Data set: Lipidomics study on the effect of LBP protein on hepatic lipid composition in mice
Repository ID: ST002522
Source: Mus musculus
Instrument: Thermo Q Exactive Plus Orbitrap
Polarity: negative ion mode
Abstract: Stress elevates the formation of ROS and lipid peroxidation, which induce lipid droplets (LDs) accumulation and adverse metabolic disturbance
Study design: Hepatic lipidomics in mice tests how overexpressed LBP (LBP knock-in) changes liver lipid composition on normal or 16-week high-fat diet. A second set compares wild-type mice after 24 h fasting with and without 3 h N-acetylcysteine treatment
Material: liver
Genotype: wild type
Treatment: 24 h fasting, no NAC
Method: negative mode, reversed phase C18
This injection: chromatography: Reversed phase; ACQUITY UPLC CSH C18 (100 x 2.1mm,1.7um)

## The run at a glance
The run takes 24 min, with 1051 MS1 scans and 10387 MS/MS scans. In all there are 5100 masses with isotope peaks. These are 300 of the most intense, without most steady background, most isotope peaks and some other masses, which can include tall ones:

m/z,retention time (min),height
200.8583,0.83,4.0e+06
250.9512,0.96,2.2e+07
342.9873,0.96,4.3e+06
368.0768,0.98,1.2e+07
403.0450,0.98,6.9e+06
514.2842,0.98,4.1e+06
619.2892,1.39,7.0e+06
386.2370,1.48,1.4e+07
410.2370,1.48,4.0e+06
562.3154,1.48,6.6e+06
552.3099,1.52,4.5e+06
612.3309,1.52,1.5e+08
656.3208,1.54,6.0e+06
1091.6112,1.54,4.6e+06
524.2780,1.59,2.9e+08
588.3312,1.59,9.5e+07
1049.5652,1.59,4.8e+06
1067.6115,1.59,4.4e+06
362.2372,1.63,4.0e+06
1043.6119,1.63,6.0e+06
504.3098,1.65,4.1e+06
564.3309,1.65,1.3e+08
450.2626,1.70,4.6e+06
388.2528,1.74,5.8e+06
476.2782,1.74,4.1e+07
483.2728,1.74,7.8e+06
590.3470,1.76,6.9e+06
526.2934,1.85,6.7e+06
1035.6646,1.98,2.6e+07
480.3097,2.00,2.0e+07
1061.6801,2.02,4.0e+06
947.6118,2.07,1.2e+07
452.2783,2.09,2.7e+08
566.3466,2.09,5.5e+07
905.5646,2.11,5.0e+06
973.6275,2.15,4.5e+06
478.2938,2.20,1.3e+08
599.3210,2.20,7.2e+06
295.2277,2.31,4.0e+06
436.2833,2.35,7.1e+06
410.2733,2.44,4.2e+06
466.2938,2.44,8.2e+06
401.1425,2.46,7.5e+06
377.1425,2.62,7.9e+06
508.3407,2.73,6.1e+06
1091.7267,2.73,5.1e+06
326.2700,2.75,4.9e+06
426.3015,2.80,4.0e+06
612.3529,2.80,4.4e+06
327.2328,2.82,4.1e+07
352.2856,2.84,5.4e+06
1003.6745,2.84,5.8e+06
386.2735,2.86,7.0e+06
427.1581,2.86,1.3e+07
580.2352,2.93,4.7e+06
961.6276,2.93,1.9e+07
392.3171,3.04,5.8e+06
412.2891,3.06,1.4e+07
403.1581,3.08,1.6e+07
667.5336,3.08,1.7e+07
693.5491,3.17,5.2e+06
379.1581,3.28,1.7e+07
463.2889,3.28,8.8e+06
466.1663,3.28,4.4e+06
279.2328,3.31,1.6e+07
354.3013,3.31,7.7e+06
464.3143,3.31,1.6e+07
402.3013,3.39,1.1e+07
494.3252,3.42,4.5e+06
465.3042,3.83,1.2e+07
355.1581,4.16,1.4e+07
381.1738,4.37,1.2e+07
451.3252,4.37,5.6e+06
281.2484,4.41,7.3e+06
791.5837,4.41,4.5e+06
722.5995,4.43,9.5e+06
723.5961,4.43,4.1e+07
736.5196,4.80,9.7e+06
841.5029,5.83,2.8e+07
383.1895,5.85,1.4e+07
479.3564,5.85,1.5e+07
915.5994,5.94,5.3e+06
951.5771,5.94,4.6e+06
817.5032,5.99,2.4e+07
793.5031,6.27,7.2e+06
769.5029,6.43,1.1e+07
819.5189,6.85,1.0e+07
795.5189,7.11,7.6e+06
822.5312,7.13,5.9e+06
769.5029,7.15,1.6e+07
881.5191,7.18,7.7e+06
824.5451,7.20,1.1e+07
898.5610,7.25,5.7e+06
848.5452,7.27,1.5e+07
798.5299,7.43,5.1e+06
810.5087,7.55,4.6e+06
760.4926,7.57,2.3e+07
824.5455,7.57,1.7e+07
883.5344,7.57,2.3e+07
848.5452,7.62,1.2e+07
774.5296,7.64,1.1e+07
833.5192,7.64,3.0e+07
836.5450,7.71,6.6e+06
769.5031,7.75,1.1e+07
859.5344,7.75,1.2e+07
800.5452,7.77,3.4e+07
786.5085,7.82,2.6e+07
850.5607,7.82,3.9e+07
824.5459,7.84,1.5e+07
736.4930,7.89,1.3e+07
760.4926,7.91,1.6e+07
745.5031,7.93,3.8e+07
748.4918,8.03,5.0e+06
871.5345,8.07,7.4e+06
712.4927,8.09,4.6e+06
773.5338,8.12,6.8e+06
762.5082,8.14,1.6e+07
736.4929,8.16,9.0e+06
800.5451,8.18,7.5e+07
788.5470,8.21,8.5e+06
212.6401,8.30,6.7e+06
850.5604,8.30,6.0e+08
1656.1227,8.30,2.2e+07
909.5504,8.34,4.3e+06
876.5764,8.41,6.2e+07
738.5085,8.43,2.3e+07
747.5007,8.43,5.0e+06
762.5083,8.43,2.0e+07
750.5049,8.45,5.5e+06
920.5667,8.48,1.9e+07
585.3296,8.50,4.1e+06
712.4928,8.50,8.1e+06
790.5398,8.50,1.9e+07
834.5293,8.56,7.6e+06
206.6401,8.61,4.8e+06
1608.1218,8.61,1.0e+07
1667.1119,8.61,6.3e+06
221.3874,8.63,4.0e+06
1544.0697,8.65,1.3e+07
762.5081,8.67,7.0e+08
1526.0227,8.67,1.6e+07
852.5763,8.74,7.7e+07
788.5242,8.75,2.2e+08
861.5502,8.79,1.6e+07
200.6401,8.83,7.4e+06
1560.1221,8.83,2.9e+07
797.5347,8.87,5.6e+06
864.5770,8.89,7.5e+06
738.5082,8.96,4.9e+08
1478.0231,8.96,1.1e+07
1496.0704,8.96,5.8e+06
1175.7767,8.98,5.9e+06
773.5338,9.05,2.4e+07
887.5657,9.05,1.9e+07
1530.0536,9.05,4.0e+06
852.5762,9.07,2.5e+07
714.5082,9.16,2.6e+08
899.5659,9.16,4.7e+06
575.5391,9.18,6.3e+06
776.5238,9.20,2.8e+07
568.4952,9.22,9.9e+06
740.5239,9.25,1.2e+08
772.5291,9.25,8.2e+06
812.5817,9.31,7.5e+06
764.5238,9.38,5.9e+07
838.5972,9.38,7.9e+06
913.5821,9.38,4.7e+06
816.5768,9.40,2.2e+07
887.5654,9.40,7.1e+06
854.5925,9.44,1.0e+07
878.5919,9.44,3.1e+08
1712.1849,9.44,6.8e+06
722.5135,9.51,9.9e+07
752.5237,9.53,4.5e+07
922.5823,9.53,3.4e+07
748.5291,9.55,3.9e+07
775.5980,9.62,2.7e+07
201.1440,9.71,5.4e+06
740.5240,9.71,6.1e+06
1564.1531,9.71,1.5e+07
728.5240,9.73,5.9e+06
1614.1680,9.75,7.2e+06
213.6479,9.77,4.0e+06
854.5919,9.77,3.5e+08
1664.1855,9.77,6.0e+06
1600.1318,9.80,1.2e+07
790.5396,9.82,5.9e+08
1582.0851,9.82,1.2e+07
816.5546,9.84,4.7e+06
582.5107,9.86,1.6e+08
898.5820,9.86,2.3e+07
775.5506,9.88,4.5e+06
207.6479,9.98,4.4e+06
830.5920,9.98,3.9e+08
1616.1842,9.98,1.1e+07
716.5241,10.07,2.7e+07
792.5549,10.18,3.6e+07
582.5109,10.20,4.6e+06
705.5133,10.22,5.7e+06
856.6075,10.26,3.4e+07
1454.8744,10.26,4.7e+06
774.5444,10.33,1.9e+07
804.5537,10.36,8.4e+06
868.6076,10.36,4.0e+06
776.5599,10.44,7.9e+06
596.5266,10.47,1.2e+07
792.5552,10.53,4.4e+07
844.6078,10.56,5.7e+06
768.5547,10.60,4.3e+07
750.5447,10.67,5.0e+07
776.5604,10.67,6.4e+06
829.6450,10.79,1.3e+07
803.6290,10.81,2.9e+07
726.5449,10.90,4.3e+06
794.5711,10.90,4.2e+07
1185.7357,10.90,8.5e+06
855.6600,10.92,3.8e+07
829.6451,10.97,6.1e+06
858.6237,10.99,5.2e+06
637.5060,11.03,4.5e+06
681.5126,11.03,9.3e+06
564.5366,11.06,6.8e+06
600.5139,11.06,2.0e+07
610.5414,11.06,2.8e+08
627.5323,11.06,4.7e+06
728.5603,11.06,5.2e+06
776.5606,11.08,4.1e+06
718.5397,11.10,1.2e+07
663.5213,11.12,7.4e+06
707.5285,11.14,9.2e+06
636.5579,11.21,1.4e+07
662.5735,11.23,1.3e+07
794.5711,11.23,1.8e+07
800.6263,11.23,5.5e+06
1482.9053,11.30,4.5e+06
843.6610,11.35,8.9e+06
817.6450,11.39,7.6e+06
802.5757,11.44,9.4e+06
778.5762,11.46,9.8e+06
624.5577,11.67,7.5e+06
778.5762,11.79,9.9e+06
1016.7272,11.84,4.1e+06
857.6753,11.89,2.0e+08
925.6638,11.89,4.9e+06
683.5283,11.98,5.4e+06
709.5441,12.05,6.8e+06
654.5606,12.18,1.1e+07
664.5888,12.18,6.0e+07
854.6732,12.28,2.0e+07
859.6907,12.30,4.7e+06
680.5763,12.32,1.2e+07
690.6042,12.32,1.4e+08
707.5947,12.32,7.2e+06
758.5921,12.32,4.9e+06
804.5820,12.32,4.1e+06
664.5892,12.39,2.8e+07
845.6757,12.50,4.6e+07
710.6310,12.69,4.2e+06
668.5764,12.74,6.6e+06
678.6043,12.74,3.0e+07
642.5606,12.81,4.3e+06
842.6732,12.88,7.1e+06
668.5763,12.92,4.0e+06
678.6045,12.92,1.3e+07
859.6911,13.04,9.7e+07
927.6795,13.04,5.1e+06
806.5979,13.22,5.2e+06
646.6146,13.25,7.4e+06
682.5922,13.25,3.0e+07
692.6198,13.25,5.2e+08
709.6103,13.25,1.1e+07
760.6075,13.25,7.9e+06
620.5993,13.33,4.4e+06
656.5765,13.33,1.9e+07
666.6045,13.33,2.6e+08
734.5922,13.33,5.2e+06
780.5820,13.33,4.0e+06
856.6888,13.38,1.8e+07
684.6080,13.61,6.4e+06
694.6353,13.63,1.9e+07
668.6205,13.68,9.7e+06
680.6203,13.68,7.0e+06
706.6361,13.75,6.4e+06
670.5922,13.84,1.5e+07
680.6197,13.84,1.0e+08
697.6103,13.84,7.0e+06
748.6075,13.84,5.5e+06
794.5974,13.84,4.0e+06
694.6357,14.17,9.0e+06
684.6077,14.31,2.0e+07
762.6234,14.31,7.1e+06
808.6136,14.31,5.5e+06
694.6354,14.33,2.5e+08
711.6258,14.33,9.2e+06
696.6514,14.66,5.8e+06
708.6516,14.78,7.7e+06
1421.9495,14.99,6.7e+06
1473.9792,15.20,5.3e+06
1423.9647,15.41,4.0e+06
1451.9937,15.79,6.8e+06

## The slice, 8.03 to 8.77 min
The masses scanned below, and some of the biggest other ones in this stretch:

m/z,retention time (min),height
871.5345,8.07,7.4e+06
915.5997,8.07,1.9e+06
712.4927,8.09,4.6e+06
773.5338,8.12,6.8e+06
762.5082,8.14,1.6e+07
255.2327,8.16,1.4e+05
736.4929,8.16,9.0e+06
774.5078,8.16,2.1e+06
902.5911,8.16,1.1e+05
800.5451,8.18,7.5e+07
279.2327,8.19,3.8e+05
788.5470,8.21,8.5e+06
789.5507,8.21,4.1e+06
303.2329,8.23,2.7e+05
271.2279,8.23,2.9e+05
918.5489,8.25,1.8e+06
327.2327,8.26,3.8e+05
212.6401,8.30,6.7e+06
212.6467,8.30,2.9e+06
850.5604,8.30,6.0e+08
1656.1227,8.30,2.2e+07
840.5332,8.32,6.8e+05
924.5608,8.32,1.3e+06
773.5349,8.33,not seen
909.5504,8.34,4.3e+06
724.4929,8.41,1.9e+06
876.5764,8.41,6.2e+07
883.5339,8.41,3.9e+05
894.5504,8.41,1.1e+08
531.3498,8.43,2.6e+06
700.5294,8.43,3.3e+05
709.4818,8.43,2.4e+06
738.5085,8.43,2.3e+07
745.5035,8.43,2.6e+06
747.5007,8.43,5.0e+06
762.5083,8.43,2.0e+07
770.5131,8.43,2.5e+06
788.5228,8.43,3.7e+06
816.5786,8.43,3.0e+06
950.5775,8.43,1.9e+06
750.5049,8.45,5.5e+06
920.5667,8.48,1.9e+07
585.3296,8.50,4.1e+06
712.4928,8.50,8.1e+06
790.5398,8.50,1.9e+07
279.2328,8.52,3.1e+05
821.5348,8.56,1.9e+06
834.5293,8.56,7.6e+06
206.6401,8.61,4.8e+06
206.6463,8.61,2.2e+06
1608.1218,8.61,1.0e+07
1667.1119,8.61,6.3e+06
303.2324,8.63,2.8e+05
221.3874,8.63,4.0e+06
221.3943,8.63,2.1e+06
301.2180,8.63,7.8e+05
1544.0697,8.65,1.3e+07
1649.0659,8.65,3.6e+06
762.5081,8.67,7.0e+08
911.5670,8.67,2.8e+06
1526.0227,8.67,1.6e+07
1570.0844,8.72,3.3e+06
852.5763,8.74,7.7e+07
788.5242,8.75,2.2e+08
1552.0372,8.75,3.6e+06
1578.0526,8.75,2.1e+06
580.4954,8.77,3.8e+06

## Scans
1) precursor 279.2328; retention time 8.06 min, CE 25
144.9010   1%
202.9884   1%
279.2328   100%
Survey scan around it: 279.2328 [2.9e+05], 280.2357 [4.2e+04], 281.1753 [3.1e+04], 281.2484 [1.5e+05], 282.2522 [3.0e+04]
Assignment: Best ion formula, uncertain: C18H31O2-. This scan alone may not settle the call.

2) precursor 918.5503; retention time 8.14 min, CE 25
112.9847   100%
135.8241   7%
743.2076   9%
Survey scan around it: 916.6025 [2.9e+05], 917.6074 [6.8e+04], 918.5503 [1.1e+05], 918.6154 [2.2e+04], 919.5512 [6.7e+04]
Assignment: Best ion formula, uncertain: C48H82NNaO12P-. This ion alone may not settle the call. (p = 0.73)

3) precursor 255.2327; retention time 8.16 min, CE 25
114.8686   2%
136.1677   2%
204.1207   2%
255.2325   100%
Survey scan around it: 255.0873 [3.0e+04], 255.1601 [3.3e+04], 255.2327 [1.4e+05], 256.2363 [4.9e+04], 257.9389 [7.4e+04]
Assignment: Best ion formula, uncertain: C16H31O2-. This scan alone may not settle the call.

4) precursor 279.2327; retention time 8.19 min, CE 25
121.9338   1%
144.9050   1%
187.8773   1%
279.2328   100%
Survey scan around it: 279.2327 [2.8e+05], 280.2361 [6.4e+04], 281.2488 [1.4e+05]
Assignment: Best ion formula, uncertain: C18H31O2-. May be an in-source fragment.

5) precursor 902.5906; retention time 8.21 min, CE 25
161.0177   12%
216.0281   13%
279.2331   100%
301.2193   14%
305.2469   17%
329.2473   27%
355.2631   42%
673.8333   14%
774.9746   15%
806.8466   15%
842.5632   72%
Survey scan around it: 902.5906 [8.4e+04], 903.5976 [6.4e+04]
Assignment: [M+HCOO]- of PC 42:8, C50H84NO8P.

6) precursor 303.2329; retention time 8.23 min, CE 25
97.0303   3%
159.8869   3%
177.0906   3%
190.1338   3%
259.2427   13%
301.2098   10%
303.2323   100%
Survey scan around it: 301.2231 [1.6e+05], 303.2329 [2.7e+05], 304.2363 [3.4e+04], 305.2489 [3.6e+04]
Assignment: Best ion formula, uncertain: C20H31O2-. May be an in-source fragment.

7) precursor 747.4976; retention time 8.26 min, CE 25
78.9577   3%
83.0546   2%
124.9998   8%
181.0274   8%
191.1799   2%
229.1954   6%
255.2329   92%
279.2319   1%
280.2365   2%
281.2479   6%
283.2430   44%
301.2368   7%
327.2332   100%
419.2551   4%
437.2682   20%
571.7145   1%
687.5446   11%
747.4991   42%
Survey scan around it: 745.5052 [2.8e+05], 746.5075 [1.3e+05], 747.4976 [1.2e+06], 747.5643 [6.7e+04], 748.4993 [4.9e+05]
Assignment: Likely formula C43H73O8P ([M-H]-, ion C43H72O8P-). (p = 0.96) Likely class: Glycerophospholipids.

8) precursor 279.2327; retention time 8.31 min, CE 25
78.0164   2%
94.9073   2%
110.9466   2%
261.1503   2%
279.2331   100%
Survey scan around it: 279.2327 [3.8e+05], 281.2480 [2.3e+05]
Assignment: Best ion formula, uncertain: C18H31O2-. May be an in-source fragment.

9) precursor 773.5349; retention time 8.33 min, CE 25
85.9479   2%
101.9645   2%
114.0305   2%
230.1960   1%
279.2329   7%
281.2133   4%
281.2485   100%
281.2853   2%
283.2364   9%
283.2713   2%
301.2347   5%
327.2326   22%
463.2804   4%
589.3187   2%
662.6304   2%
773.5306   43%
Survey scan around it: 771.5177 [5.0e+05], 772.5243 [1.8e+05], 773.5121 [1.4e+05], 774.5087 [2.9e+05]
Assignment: Likely formula C42H79O10P ([M-H]-, ion C42H78O10P-). (p = 0.84) Likely class: Glycerophospholipids.

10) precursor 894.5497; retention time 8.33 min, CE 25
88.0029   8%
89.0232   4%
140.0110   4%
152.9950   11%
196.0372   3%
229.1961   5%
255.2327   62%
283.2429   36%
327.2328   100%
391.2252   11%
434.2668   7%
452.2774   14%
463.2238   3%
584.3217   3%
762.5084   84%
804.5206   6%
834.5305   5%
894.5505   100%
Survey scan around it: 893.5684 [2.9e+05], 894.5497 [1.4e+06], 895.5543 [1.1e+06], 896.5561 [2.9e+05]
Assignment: Likely formula C48H82NO12P ([M-H]-, ion C48H81NO12P-). (p = 0.73) Likely class: Glycerophospholipids.

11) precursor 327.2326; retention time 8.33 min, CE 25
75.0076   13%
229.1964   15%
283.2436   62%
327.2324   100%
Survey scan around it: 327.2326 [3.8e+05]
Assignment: Best ion formula, uncertain: C22H31O2-. May be an in-source fragment. (p = 0.52)

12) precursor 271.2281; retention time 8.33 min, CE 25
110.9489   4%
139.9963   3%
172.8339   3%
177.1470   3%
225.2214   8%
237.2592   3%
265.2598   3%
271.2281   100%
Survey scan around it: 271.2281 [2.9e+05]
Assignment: The ion is C16H31O3-.

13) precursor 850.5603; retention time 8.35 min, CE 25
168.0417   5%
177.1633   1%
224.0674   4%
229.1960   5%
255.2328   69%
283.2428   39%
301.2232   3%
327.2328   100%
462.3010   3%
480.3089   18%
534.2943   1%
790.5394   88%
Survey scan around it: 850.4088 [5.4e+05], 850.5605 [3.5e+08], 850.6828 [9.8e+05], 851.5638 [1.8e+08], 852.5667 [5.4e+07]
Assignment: Level 3: PC 16:0_22:6 | C46H80NO8P | [M+HCOO]-.

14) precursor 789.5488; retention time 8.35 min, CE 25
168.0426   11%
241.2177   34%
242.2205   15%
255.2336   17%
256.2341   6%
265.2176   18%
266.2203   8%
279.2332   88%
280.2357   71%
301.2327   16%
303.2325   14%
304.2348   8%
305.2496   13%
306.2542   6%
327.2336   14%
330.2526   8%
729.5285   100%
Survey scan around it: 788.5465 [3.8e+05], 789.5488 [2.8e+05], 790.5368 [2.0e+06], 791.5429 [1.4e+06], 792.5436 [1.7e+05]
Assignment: The ion is C42H79NO10P-. (p = 0.97) Likely class: Glycerophospholipids. The selected precursor is its M+1 isotope peak.

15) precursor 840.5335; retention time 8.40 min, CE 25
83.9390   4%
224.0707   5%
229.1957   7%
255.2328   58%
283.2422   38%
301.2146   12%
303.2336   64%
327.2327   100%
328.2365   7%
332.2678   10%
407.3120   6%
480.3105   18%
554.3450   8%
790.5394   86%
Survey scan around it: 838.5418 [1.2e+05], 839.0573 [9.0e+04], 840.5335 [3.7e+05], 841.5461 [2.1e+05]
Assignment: Comes out with scan 13, and the two masses fit one molecule, C46H80NO8P, as [M+HCOO]- there and [M+Cl]- here. So this ion is probably C46H80ClNO8P-.

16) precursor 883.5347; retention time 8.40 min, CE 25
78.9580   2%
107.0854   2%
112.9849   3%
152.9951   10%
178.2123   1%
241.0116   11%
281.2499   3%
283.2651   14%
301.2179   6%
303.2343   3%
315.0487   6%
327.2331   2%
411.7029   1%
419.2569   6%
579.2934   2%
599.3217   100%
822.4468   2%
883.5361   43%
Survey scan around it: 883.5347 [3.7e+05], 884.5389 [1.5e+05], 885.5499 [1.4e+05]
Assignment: The ion is C47H80O13P-.

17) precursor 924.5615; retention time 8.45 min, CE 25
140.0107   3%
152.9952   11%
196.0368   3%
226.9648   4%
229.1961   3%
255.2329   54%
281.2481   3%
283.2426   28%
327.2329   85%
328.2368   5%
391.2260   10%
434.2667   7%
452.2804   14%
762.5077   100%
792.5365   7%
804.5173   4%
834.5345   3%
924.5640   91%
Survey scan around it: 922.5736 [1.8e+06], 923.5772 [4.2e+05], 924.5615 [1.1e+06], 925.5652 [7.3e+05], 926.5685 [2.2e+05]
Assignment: [M-H]- of C49H84NO13P; a weak lead is CCC=CCC=CCC=CCC=CCC=CCC=CCCC(=O)OC(COC(=O)CCCCCCCCCCCCCCC)COP(=O)(O)OCCNCC1(O)OCC(O)C(O)C1O or something close to it. (p = 0.64)

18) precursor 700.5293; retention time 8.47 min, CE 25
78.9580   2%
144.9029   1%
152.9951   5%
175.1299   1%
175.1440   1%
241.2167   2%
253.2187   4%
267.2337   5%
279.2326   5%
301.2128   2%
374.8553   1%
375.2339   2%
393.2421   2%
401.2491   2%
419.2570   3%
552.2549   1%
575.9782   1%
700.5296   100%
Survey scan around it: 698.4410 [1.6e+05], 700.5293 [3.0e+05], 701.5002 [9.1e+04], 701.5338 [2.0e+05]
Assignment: Best ion formula, uncertain: C39H75NO7P-. (p = 0.78).
Candidates for C39H76NO7P [M-H]-, with the chance of each: 7% CCCCCCCCC=CCCCCCCCC(=O)NCCOP(=O)(O)OCC(O)COC=CCCCCCCCCCCCCCC; 6% CCCCCCC=CCCCCCCCCCC(=O)NCCOP(=O)(O)OCC(O)COC=CCCCCCCCCCCCCCC; 87% not listed

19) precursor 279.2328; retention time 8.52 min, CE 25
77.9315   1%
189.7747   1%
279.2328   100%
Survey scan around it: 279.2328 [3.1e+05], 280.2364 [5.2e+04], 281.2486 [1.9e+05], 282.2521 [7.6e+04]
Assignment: Best ion formula, uncertain: C18H31O2-. May be an in-source fragment.

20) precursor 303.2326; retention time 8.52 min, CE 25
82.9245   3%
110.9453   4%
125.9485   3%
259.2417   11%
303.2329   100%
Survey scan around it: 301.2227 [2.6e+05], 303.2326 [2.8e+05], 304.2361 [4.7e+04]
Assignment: The ion is C20H31O2-. May be an in-source fragment.

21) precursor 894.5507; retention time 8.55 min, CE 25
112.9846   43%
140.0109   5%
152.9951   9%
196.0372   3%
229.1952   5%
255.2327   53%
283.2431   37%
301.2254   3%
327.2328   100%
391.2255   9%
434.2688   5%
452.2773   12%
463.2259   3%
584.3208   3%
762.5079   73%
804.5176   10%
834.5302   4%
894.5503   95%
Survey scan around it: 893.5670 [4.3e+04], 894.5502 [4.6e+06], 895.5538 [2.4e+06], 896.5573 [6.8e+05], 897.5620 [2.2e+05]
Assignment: Likely formula C48H82NO12P ([M-H]-, ion C48H81NO12P-). (p = 0.72) Likely class: Glycerophospholipids.

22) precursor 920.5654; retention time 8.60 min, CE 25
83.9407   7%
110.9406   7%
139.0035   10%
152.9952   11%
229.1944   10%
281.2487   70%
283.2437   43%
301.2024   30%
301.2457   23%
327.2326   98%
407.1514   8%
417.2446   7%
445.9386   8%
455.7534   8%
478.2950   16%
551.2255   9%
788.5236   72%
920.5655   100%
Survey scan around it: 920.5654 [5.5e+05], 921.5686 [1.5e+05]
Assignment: Best ion formula, uncertain: C50H83NO12P-. (p = 0.88)

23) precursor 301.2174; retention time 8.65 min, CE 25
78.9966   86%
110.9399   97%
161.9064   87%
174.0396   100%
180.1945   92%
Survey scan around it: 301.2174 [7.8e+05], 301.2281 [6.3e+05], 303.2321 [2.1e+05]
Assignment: Best ion formula, uncertain: C20H29O2-. May be an in-source fragment.

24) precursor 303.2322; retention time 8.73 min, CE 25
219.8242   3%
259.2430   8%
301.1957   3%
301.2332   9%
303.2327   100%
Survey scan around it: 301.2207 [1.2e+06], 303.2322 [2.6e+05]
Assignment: The ion is C20H31O2-. May be an in-source fragment.

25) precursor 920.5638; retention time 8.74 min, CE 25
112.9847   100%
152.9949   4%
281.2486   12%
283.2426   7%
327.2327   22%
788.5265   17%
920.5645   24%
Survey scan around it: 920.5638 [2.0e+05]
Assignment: Best ion formula, uncertain: C48H84NNaO12P-. This ion alone may not settle the call. (p = 0.76)

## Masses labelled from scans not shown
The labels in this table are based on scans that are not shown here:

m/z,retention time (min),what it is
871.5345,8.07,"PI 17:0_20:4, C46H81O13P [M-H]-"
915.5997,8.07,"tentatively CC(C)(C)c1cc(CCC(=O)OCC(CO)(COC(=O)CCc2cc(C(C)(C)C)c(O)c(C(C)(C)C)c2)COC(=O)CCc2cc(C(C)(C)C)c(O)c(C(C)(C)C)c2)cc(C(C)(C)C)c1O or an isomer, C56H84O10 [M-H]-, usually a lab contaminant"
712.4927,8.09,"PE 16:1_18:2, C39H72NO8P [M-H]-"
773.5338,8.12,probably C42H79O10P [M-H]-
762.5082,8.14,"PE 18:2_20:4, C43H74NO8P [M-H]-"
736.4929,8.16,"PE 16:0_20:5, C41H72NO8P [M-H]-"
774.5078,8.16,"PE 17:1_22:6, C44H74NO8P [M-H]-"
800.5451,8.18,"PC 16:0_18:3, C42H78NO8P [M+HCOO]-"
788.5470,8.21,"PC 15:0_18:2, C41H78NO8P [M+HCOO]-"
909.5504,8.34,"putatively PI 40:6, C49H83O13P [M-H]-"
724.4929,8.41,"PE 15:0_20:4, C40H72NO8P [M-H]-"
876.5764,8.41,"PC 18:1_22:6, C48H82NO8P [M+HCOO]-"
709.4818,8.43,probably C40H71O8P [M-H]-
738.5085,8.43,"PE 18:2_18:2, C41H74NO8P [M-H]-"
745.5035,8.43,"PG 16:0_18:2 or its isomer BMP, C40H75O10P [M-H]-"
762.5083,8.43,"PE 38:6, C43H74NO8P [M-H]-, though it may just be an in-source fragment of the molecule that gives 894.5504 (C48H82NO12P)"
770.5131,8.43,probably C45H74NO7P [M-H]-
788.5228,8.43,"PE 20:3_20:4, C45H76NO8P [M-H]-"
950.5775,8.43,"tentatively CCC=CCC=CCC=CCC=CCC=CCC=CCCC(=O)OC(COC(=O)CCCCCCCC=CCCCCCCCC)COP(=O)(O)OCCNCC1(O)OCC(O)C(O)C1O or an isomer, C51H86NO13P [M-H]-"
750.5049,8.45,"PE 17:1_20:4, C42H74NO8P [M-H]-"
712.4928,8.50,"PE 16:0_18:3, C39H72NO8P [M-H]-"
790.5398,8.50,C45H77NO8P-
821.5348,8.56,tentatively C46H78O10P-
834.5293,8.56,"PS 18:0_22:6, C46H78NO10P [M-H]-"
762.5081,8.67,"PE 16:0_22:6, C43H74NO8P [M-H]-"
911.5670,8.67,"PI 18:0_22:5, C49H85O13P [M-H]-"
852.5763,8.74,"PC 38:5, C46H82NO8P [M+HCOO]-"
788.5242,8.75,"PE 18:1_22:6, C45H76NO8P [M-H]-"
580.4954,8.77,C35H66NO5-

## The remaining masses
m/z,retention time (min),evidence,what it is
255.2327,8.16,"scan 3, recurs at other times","tentatively C16H31O2- (perhaps background, or a peak's tail)"
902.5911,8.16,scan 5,"likely PC 42:8, C50H84NO8P [M+HCOO]-"
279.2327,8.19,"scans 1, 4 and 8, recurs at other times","tentatively C18H31O2- (perhaps background, or a peak's tail)"
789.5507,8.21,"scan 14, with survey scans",probably an isotope peak of 788.5470
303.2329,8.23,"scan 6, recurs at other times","tentatively C20H31O2- (perhaps background, or a peak's tail)"
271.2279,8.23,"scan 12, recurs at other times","probably C16H31O3- (perhaps background, or a peak's tail)"
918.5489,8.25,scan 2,tentatively C48H82NNaO12P-
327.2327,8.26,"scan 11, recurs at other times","tentatively C22H31O2- (perhaps background, or a peak's tail)"
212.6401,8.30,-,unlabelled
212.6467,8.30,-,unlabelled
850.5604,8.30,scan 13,"PC 16:0_22:6, C46H80NO8P [M+HCOO]-"
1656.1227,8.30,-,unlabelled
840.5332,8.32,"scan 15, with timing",probably [M+Cl]- of the molecule that gives 850.5604 (PC 16:0_22:6)
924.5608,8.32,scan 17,"tentatively CCC=CCC=CCC=CCC=CCC=CCC=CCCC(=O)OC(COC(=O)CCCCCCCCCCCCCCC)COP(=O)(O)OCCNCC1(O)OCC(O)C(O)C1O or an isomer, C49H84NO13P [M-H]-"
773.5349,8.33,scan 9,"probably C42H79O10P [M-H]- (not in the survey scan, so doubtful)"
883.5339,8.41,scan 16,probably C47H80O13P-
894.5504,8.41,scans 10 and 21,probably C48H82NO12P [M-H]-
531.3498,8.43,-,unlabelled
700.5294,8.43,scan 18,tentatively C39H75NO7P-
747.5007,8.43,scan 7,probably C43H73O8P [M-H]-
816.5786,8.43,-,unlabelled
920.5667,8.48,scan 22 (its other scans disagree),tentatively C50H83NO12P-
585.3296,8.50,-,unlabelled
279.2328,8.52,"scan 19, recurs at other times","tentatively C18H31O2- (perhaps background, or a peak's tail)"
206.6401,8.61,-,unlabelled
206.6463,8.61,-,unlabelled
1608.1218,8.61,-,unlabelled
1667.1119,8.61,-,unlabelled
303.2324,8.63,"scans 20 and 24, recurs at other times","probably C20H31O2- (perhaps background, or a peak's tail)"
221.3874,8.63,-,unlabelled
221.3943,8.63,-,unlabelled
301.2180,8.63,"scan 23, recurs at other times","tentatively C20H29O2- (perhaps background, or a peak's tail)"
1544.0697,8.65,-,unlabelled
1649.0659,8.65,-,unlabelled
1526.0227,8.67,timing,probably [2M-H]- of the molecule that gives 762.5081 (PE 16:0_22:6)
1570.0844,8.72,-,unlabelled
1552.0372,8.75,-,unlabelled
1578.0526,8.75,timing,probably [2M-H]- of the molecule that gives 788.5242 (PE 18:1_22:6)

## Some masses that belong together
- At 8.30 min, 2 masses probably come from one molecule, PC 16:0_22:6 (C46H80NO8P): 850.5604 [M+HCOO]- and 840.5332 [M+Cl]-.
- At 8.67 min, 2 masses probably come from one molecule, PE 16:0_22:6 (C43H74NO8P): 762.5081 [M-H]- and 1526.0227 [2M-H]-.
- At 8.75 min, 2 masses probably come from one molecule, PE 18:1_22:6 (C45H76NO8P): 788.5242 [M-H]- and 1578.0526 [2M-H]-.